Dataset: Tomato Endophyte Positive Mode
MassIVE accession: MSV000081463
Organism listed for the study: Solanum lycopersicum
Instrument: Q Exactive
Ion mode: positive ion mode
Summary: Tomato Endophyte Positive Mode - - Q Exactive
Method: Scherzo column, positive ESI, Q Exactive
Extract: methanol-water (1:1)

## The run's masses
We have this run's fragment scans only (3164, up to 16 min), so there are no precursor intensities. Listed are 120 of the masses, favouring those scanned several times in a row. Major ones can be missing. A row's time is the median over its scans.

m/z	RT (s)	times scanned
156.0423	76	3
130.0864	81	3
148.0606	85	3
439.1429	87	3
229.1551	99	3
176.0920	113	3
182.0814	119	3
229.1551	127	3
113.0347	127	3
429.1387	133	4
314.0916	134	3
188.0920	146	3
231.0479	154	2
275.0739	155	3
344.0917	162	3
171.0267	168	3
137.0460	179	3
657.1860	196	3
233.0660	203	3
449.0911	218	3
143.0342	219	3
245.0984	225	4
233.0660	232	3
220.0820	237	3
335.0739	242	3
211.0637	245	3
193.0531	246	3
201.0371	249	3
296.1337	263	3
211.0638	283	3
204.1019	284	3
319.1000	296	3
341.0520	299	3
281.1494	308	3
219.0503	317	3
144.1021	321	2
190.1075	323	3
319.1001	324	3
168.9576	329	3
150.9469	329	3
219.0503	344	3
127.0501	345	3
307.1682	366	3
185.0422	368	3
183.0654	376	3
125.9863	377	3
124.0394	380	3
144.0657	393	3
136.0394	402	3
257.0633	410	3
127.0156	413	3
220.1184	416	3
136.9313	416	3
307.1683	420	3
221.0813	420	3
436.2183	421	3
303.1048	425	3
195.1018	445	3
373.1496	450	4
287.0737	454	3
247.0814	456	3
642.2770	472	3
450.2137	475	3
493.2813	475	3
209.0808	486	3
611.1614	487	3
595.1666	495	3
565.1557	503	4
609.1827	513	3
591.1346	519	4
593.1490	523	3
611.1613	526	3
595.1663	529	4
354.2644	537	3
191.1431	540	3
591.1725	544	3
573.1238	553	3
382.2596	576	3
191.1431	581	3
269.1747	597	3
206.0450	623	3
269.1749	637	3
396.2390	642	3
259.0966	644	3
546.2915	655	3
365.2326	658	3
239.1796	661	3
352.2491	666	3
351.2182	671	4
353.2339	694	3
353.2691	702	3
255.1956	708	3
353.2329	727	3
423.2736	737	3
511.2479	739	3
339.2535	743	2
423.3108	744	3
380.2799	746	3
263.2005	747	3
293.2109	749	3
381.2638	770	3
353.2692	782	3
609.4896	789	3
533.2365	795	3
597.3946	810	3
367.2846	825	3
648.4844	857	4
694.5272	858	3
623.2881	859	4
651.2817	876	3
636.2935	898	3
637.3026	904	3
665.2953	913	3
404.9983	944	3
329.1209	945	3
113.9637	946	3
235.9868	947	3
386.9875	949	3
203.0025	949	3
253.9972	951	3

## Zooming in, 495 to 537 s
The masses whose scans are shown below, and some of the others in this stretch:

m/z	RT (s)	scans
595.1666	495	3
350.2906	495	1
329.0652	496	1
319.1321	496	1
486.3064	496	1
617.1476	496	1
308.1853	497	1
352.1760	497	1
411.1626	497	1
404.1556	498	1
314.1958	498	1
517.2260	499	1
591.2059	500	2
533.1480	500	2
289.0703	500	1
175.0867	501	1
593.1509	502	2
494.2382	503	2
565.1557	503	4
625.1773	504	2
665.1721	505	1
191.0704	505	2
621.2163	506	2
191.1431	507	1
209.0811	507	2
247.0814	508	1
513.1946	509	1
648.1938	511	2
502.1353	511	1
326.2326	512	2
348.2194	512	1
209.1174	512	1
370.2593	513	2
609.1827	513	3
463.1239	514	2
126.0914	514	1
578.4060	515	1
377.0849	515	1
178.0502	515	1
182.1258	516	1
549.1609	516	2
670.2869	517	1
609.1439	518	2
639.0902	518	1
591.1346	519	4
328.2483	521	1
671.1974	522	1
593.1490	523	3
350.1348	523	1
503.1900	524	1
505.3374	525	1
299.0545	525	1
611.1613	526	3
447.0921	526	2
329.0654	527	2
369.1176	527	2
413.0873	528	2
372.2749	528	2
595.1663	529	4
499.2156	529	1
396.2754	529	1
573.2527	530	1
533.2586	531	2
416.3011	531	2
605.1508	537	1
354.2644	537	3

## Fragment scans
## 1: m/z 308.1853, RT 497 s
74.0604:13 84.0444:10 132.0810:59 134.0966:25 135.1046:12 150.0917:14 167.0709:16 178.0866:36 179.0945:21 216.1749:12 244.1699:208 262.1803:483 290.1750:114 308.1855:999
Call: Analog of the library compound (O=C(O)C(Cc1ccccc1)NCC(O)CO); mass difference +68.0626, +C5H8. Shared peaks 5, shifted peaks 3. Formula C17H25NO4, [M+H]+. The scaffold is a hypothesis.
Fragment ions: 308.1855: C17H26NO4+ (precursor); 290.1750: C17H24NO3+ (loss of H2O); 262.1803: C16H24NO2+ (loss of CH2O2); 244.1699: C16H22NO+ (loss of CH2O2 + H2O); 178.0866: C10H12NO2+ (loss of C7H14O2); 134.0966: C9H12N+ (loss of C8H14O4); 132.0810: C9H10N+ (loss of C8H16O4); 74.0604: C3H8NO+

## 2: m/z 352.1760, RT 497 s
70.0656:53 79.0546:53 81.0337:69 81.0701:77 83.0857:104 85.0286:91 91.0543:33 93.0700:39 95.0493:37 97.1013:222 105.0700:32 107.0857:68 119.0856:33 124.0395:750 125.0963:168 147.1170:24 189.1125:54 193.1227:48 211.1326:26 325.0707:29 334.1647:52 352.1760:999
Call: Formula only (level 4): C18H25NO6, [M+H]+.
Fragment ions: 352.1760: C18H26NO6+ (precursor); 334.1647: C18H24NO5+ (loss of H2O); 193.1227: C12H17O2+ (loss of C6H9NO4); 189.1125: C9H17O4+ (loss of C9H9NO2); 125.0963: C8H13O+; 124.0395: C6H6NO2+; 119.0856: C9H11+; 107.0857: C8H11+; 105.0700: C8H9+; 97.1013: C7H13+; 95.0493: C6H7O+; 93.0700: C7H9+; 91.0543: C7H7+; 85.0286: C4H5O2+; 83.0857: C6H11+; 81.0701: C6H9+; 81.0337: C5H5O+; 79.0546: C6H7+; 70.0656: C4H8N+

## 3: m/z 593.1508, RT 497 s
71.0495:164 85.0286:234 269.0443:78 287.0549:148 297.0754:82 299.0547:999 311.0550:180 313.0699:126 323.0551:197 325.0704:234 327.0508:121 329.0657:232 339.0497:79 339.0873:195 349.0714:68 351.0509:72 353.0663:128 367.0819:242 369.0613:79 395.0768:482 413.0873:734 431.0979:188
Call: Composition C27H29O15+; not identified further. Estimated probability 1.00.
Fragment ions: 431.0979: C21H19O10+ (loss of C6H10O5); 413.0873: C21H17O9+ (loss of C6H12O6); 395.0768: C21H15O8+ (loss of C6H14O7); 369.0613: C19H13O8+; 367.0819: C20H15O7+; 353.0663: C19H13O7+; 351.0509: C19H11O7+; 349.0714: C20H13O6+; 339.0873: C19H15O6+; 339.0497: C18H11O7+; 329.0657: C17H13O7+; 327.0508: C17H11O7+; 325.0704: C18H13O6+; 323.0551: C18H11O6+; 313.0699: C17H13O6+; 311.0550: C17H11O6+; 299.0547: C16H11O6+; 297.0754: C17H13O5+; 287.0549: C15H11O6+; 269.0443: C15H9O5+; 85.0286: C4H5O2+; 71.0495: C4H7O+

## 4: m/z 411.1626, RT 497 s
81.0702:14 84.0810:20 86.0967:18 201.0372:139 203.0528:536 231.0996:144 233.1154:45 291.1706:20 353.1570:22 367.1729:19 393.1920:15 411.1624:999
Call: Likely formula C18H28O9 ([M+Na]+, ion C18H28NaO9+). Estimated probability 0.98.
Fragment ions: 411.1624: C18H28NaO9+ (precursor); 353.1570: C16H26NaO7+ (loss of C2H2O2); 233.1154: C12H18NaO3+ (loss of C6H10O6); 231.0996: C12H16NaO3+ (loss of C6H12O6); 203.0528: C6H12NaO6+; 201.0372: C6H10NaO6+

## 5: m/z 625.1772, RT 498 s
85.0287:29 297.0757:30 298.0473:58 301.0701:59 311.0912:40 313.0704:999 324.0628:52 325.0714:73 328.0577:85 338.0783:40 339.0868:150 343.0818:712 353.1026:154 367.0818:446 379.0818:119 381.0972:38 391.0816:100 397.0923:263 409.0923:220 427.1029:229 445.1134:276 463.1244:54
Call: Composition C28H33O16+; not identified further. Estimated probability 1.00.
Fragment ions: 463.1244: C22H23O11+ (loss of C6H10O5); 445.1134: C22H21O10+ (loss of C6H12O6); 427.1029: C22H19O9+ (loss of C6H14O7); 397.0923: C21H17O8+; 367.0818: C20H15O7+; 353.1026: C20H17O6+; 343.0818: C18H15O7+; 339.0868: C19H15O6+; 325.0714: C18H13O6+; 313.0704: C17H13O6+; 301.0701: C16H13O6+

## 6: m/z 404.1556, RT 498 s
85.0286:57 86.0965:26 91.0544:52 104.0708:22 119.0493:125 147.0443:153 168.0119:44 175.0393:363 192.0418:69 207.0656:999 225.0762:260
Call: Likely formula C17H22O10 ([M+NH4]+, ion C17H26NO10+). Estimated probability 0.98.
Fragment ions: 225.0762: C11H13O5+ (loss of C6H13NO5); 207.0656: C11H11O4+ (loss of C6H15NO6); 175.0393: C10H7O3+; 147.0443: C9H7O2+; 119.0493: C8H7O+; 91.0544: C7H7+; 85.0286: C4H5O2+
Structure candidates for C17H22O10 [M+NH4]+, most likely first: Sinapic acid O-glucoside, COc1cc(C=CC(=O)O)cc(OC)c1OC1OC(CO)C(O)C(O)C1O 0.44; Sinapoylhexoside, COc1cc(C=CC(=O)OC2OC(CO)C(O)C(O)C2O)cc(OC)c1O 0.40; none of these 0.16

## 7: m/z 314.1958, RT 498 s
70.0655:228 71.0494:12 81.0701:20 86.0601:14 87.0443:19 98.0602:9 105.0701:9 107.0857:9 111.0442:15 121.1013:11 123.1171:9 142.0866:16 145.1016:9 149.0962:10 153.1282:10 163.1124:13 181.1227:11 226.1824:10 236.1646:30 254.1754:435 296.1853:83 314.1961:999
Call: Composition C16H28NO5+; not identified further. Estimated probability 0.99.
Fragment ions: 314.1961: C16H28NO5+ (precursor); 296.1853: C16H26NO4+ (loss of H2O); 254.1754: C14H24NO3+ (loss of C2H4O2); 236.1646: C14H22NO2+ (loss of C2H6O3); 87.0443: C4H7O2+; 81.0701: C6H9+; 70.0655: C4H8N+

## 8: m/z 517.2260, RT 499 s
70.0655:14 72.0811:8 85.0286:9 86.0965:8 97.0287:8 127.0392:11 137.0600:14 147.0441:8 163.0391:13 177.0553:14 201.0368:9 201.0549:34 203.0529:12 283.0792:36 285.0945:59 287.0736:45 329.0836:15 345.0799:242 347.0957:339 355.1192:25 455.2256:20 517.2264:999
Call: Likely formula C22H38O12 ([M+Na]+, ion C22H38NaO12+). Estimated probability 0.98.
Fragment ions: 517.2264: C22H38NaO12+ (precursor); 455.2256: C21H36NaO9+ (loss of CH2O3); 347.0957: C12H20NaO10+ (loss of C10H18O2); 345.0799: C12H18NaO10+ (loss of C10H20O2); 329.0836: C12H18NaO9+ (loss of C10H20O3); 287.0736: C10H16NaO8+; 285.0945: C11H18NaO7+; 283.0792: C11H16NaO7+; 201.0549: C12H9O3+; 177.0553: C10H9O3+; 137.0600: C8H9O2+
Structure candidates for C22H38O12 [M+Na]+, most likely first: C=CC(C)(CCC(O)C(C)(C)O)OC1OC(COC(=O)CC(C)(O)CC(=O)O)C(O)C(O)C1O (in silico) 0.11; CC(=CCOC1OC(COC(=O)CC(C)(O)CC(=O)O)C(O)C(O)C1O)CCC(O)C(C)(C)O (in silico) 0.03; none of these 0.86

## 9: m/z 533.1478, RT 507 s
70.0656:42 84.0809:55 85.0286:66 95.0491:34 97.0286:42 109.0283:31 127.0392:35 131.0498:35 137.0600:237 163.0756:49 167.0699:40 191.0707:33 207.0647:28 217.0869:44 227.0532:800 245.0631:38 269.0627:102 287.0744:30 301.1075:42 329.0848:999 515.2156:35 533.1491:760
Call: Likely formula C20H30O15 ([M+Na]+, ion C20H30NaO15+). Estimated probability 0.80. Class: Carboxylic acids and derivatives.
Fragment ions: 533.1491: C20H30NaO15+ (precursor); 329.0848: C12H18NaO9+; 301.1075: C17H17O5+; 269.0627: C10H14NaO7+; 227.0532: C8H12NaO6+; 217.0869: C13H13O3+; 163.0756: C10H11O2+; 137.0600: C8H9O2+; 97.0286: C5H5O2+; 85.0286: C4H5O2+
Structure candidates for C20H30O15 [M+Na]+, most likely first: CC(=O)OCC1OC(OC2(COC(C)=O)OC(CO)C(O)C2O)C(OC(C)=O)C(O)C1OC(C)=O 0.10; CC(=O)OCC1OC(OC2(COC(C)=O)OC(CO)C(O)C2O)C(OC(C)=O)C(OC(C)=O)C1O 0.10; none of these 0.80

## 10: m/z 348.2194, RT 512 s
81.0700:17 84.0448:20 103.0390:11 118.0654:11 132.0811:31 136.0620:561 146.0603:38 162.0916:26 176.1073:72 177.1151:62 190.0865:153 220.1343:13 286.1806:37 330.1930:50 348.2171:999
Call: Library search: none. No confident formula. Low-mass fragments fit 136.0620 C5H6N5+, 132.0811 C9H10N+. Possible markers: 136.0620 (protonated adenine).

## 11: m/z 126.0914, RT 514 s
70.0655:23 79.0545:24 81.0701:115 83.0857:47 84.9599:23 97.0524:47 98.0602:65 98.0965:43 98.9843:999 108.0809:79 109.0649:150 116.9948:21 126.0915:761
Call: Composition C7H12NO+; not identified further.

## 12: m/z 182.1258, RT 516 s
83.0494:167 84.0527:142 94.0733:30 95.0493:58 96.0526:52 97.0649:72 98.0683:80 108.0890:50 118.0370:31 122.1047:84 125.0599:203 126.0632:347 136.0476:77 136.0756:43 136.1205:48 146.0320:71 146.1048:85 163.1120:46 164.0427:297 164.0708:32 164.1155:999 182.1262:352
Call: Composition C11H17O2+; not identified further. What was isolated is the M+1 isotope of that ion.

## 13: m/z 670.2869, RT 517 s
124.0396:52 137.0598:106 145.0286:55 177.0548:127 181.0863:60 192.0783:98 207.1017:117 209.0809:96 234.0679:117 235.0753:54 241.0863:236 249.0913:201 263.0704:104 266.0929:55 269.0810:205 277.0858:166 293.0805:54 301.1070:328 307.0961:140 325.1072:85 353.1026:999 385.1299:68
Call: Likely formula C35H40O12 ([M+NH4]+, ion C35H44NO12+). Estimated probability 0.78.
Fragment ions: 385.1299: C21H21O7+; 353.1026: C20H17O6+; 325.1072: C19H17O5+; 307.0961: C19H15O4+; 301.1070: C17H17O5+; 293.0805: C18H13O4+; 277.0858: C18H13O3+; 269.0810: C16H13O4+; 263.0704: C17H11O3+; 249.0913: C17H13O2+; 241.0863: C15H13O3+; 235.0753: C16H11O2+; 234.0679: C16H10O2+•; 209.0809: C11H13O4+; 207.1017: C12H15O3+; 181.0863: C10H13O3+; 177.0548: C10H9O3+; 145.0286: C9H5O2+; 137.0598: C8H9O2+

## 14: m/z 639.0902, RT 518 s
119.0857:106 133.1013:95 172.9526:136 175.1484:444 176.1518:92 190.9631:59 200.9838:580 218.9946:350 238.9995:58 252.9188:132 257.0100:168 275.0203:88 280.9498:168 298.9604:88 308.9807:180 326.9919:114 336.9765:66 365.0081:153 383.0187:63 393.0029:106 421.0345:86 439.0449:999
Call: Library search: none. No confident formula. Low-mass fragments fit 133.1013 C10H13+, 119.0857 C9H11+.

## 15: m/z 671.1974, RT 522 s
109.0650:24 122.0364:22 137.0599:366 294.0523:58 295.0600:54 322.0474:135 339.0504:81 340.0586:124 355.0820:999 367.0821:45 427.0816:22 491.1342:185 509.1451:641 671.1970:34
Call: Likely formula C33H34O15 ([M+H]+, ion C33H35O15+). Estimated probability 0.86.
Fragment ions: 671.1970: C33H35O15+ (precursor); 509.1451: C27H25O10+ (loss of C6H10O5); 491.1342: C27H23O9+ (loss of C6H12O6); 367.0821: C20H15O7+; 355.0820: C19H15O7+; 340.0586: C18H12O7+•; 339.0504: C18H11O7+; 322.0474: C18H10O6+•; 295.0600: C17H11O5+; 137.0599: C8H9O2+

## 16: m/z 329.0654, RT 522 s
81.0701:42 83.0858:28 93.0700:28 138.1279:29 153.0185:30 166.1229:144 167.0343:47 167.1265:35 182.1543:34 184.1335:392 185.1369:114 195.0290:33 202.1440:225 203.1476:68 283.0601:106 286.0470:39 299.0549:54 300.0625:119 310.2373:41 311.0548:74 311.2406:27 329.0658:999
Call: Composition C17H13O7+; not identified further. May be an in-source fragment.

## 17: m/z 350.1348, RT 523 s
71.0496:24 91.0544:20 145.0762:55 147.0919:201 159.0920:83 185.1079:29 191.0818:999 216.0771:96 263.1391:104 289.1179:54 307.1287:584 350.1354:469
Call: Likely formula C16H19N3O6 ([M+H]+, ion C16H20N3O6+). Estimated probability 0.76.
Fragment ions: 350.1354: C16H20N3O6+ (precursor); 307.1287: C15H19N2O5+ (loss of HNCO); 289.1179: C15H17N2O4+ (loss of CH3NO2); 263.1391: C14H19N2O3+ (loss of C2HNO3); 216.0771: C11H10N3O2+ (loss of C5H10O4); 191.0818: C10H11N2O2+ (loss of C6H9NO4); 159.0920: C10H11N2+ (loss of C6H9NO6); 147.0919: C9H11N2+; 145.0762: C9H9N2+

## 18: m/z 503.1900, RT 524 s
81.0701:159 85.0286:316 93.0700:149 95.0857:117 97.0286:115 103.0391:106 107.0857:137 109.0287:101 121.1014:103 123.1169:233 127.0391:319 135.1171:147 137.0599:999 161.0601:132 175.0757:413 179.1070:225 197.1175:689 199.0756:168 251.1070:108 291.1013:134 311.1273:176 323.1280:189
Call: Tentatively Dehydrodiconiferyl alcohol 4-O-beta-D-glucopyranoside, COc1cc(C2Oc3c(OC)cc(C=CCO)cc3C2CO)ccc1OC1OC(CO)C(O)C(O)C1O or a related isomer (C26H32O11, [M+H-H2O]+). A better scan would help confirm this. Estimated probability 0.56.
Fragment ions: 323.1280: C20H19O4+ (loss of C6H12O6); 311.1273: C19H19O4+ (loss of C7H12O6); 291.1013: C19H15O3+; 251.1070: C17H15O2+; 199.0756: C13H11O2+; 197.1175: C11H17O3+; 179.1070: C11H15O2+; 175.0757: C11H11O2+; 161.0601: C10H9O2+; 137.0599: C8H9O2+; 135.1171: C10H15+; 127.0391: C6H7O3+; 123.1169: C9H15+; 121.1014: C9H13+; 109.0287: C6H5O2+; 107.0857: C8H11+; 103.0391: C4H7O3+; 97.0286: C5H5O2+; 95.0857: C7H11+; 93.0700: C7H9+; 85.0286: C4H5O2+; 81.0701: C6H9+
Structure candidates for C26H32O11 [M+H-H2O]+, most likely first: Dehydrodiconiferyl alcohol 4-O-beta-D-glucopyranoside, COc1cc(C2Oc3c(OC)cc(C=CCO)cc3C2CO)ccc1OC1OC(CO)C(O)C(O)C1O 0.36; none of these 0.64

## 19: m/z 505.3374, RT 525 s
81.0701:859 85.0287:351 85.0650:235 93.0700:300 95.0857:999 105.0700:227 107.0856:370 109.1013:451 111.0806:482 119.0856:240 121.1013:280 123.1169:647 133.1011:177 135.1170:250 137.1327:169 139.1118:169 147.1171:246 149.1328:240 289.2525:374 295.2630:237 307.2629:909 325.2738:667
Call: Likely formula C27H44N4O5 ([M+H]+, ion C27H45N4O5+). A better scan would help confirm this. Estimated probability 0.75.
Fragment ions: 325.2738: C20H37O3+ (loss of C7H8N4O2); 307.2629: C20H35O2+ (loss of C7H10N4O3); 295.2630: C19H35O2+; 289.2525: C20H33O+; 149.1328: C11H17+; 147.1171: C11H15+; 139.1118: C9H15O+; 137.1327: C10H17+; 135.1170: C10H15+; 133.1011: C10H13+; 123.1169: C9H15+; 121.1013: C9H13+; 119.0856: C9H11+; 111.0806: C7H11O+; 109.1013: C8H13+; 107.0856: C8H11+; 105.0700: C8H9+; 95.0857: C7H11+; 93.0700: C7H9+; 85.0650: C5H9O+; 85.0287: C4H5O2+; 81.0701: C6H9+
Structure candidates for C27H44N4O5 [M+H]+, most likely first: CC(C)CC(N)C(=O)NC(CC(C)C)C(=O)NC(CC(C)C)C(=O)NC(Cc1ccccc1)C(=O)O 0.11; CCC(C)C(N)C(=O)NC(C(=O)NC(C(=O)NC(Cc1ccccc1)C(=O)O)C(C)CC)C(C)CC 0.05; none of these 0.84

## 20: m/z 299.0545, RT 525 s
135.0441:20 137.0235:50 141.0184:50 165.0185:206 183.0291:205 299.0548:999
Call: Best ion formula, uncertain: C16H11O6+. May be an in-source fragment. Estimated probability 0.67.
Fragment ions: 299.0548: C16H11O6+ (precursor); 183.0291: C8H7O5+ (loss of C8H4O); 165.0185: C8H5O4+ (loss of C8H6O2); 141.0184: C6H5O4+ (loss of C10H6O2); 137.0235: C7H5O3+ (loss of C9H6O3); 135.0441: C8H7O2+ (loss of C8H4O4)

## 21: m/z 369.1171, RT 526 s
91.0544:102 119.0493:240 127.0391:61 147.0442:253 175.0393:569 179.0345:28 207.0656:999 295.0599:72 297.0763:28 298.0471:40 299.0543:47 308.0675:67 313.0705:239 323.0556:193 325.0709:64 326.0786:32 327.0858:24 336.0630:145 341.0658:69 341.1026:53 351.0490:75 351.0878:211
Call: Best ion formula, uncertain: C17H21O9+. A better scan would help confirm this. Estimated probability 0.78.
Fragment ions: 299.0543: C16H11O6+; 207.0656: C11H11O4+ (loss of C6H10O5); 175.0393: C10H7O3+ (loss of C7H14O6); 147.0442: C9H7O2+; 127.0391: C6H7O3+; 119.0493: C8H7O+; 91.0544: C7H7+
Structure candidates for C17H22O10 [M+H-H2O]+, most likely first: COc1cc(C=CC(=O)OCC2OC(O)C(O)C(O)C2O)cc(OC)c1O 0.11; Sinapoylhexoside, COc1cc(C=CC(=O)OC2OC(CO)C(O)C(O)C2O)cc(OC)c1O 0.10; COc1cc(C=CC(=O)OCC(O)C(O)C(O)C(O)C=O)cc(OC)c1O 0.04; none of these 0.75

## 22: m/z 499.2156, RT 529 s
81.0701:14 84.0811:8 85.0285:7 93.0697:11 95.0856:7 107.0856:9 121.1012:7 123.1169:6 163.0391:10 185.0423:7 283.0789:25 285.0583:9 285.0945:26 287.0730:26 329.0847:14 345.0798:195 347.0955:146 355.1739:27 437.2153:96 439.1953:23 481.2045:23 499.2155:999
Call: Likely formula C22H36O11 ([M+Na]+, ion C22H36NaO11+). Estimated probability 0.96.
Fragment ions: 499.2155: C22H36NaO11+ (precursor); 481.2045: C22H34NaO10+ (loss of H2O); 439.1953: C20H32NaO9+ (loss of C2H4O2); 437.2153: C21H34NaO8+ (loss of CH2O3); 355.1739: C16H28NaO7+ (loss of C6H8O4); 347.0955: C12H20NaO10+ (loss of C10H16O); 345.0798: C12H18NaO10+ (loss of C10H18O); 329.0847: C12H18NaO9+ (loss of C10H18O2); 287.0730: C10H16NaO8+; 285.0945: C11H18NaO7+; 285.0583: C10H14NaO8+; 283.0789: C11H16NaO7+; 163.0391: C9H7O3+; 107.0856: C8H11+; 93.0697: C7H9+; 81.0701: C6H9+
Structure candidates for C22H36O11 [M+Na]+, most likely first: C=CC(C)(CCC=C(C)CO)OC1OC(COC(=O)CC(C)(O)CC(=O)O)C(O)C(O)C1O (in silico) 0.14; none of these 0.86

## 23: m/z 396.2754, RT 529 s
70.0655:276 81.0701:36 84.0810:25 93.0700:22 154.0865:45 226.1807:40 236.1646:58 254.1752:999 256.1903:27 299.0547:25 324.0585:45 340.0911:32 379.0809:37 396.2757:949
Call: Best ion formula, uncertain: C22H38NO5+. Estimated probability 0.51.
Fragment ions: 396.2757: C22H38NO5+ (precursor); 254.1752: C14H24NO3+ (loss of C8H14O2); 236.1646: C14H22NO2+ (loss of C8H16O3); 154.0865: C8H12NO2+; 70.0655: C4H8N+

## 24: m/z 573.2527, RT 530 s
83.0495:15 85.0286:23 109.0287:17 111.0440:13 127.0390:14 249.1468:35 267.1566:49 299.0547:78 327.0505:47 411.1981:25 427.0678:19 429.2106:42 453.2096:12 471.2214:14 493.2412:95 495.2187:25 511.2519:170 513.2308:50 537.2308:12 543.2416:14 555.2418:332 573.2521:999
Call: Best ion formula, uncertain: C25H42NaO13+. Estimated probability 0.80.
Fragment ions: 573.2521: C25H42NaO13+ (precursor); 555.2418: C25H40NaO12+ (loss of H2O); 543.2416: C24H40NaO12+ (loss of CH2O); 513.2308: C23H38NaO11+ (loss of C2H4O2); 511.2519: C24H40NaO10+ (loss of CH2O3); 495.2187: C23H36NaO10+ (loss of C2H6O3); 493.2412: C24H38NaO9+ (loss of CH4O4); 411.1981: C19H32NaO8+ (loss of C6H10O5); 299.0547: C16H11O6+; 267.1566: C13H24NaO4+; 249.1468: C13H22NaO3+; 127.0390: C6H7O3+; 109.0287: C6H5O2+; 85.0286: C4H5O2+; 83.0495: C5H7O+

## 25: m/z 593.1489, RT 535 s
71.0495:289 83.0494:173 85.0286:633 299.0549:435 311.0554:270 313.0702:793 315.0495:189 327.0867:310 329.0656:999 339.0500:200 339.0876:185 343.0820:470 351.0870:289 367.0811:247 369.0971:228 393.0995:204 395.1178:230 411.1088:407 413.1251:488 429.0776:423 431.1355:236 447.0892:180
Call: Likely formula C27H28O15 ([M+H]+, ion C27H29O15+). Estimated probability 0.96.
Fragment ions: 431.1355: C22H23O9+ (loss of C5H6O6); 413.1251: C22H21O8+ (loss of C5H8O7); 411.1088: C22H19O8+ (loss of C5H10O7); 395.1178: C15H23O12+ (loss of C12H6O3); 369.0971: C20H17O7+; 367.0811: C20H15O7+; 351.0870: C20H15O6+; 343.0820: C18H15O7+; 339.0876: C19H15O6+; 339.0500: C18H11O7+; 329.0656: C17H13O7+; 327.0867: C18H15O6+; 315.0495: C16H11O7+; 313.0702: C17H13O6+; 311.0554: C17H11O6+; 299.0549: C16H11O6+; 85.0286: C4H5O2+; 83.0494: C5H7O+; 71.0495: C4H7O+

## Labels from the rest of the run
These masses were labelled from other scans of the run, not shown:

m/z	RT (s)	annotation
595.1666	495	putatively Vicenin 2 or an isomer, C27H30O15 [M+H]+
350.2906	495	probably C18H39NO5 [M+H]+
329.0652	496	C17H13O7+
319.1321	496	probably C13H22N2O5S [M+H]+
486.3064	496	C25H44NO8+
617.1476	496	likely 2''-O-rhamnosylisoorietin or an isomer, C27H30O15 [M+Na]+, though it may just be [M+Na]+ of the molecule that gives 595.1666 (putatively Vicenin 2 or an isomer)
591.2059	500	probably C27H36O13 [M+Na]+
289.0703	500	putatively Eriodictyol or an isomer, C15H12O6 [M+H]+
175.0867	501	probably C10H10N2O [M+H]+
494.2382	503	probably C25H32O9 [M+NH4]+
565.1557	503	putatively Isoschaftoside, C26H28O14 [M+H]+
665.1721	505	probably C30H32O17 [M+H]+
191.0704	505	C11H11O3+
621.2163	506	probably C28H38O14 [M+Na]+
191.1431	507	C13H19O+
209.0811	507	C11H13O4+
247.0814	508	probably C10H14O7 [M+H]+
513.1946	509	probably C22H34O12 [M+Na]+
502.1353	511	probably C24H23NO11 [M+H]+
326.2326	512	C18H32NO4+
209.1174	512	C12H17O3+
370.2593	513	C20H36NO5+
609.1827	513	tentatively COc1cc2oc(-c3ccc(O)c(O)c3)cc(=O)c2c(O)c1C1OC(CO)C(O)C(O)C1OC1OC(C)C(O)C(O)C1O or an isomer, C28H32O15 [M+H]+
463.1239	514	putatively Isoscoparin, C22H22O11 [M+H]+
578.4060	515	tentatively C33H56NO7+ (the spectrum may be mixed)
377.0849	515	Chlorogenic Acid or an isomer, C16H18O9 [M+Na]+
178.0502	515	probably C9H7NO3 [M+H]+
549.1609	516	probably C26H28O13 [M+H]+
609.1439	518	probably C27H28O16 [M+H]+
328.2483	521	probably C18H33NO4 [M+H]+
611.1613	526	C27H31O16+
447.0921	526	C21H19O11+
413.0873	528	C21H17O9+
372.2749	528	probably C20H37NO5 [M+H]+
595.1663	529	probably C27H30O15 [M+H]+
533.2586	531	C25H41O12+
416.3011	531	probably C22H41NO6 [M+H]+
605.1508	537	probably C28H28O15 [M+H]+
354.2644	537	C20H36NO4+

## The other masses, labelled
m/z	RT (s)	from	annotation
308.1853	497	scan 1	probably C17H25NO4 [M+H]+
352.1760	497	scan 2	probably C18H25NO6 [M+H]+
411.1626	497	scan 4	probably C18H28O9 [M+Na]+
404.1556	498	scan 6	probably C17H22O10 [M+NH4]+
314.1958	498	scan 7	C16H28NO5+
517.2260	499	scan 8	probably C22H38O12 [M+Na]+
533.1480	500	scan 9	probably C20H30O15 [M+Na]+
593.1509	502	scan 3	C27H29O15+
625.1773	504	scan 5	C28H33O16+
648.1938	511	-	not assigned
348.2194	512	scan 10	not assigned
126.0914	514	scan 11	probably C7H12NO+
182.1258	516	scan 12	perhaps an isotope peak of C11H17O2+
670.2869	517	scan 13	probably C35H40O12 [M+NH4]+
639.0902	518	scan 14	not assigned
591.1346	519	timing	probably [M+H-H2O]+ of the molecule that gives 609.1439 (C27H28O16)
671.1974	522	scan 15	probably C33H34O15 [M+H]+
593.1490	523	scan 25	probably C27H28O15 [M+H]+
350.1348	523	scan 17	probably C16H19N3O6 [M+H]+
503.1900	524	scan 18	tentatively Dehydrodiconiferyl alcohol 4-O-beta-D-glucopyranoside or an isomer, C26H32O11 [M+H-H2O]+
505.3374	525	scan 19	probably C27H44N4O5 [M+H]+
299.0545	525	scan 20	tentatively C16H11O6+
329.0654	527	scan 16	probably C17H13O7+
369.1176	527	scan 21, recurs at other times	tentatively C17H21O9+ (perhaps background, or a peak's tail)
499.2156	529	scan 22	probably C22H36O11 [M+Na]+
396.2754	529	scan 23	tentatively C22H38NO5+
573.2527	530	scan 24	tentatively C25H42NaO13+

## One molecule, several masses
- At 518 s, 2 masses probably come from one molecule, C27H28O16: 609.1439 [M+H]+ and 591.1346 [M+H-H2O]+.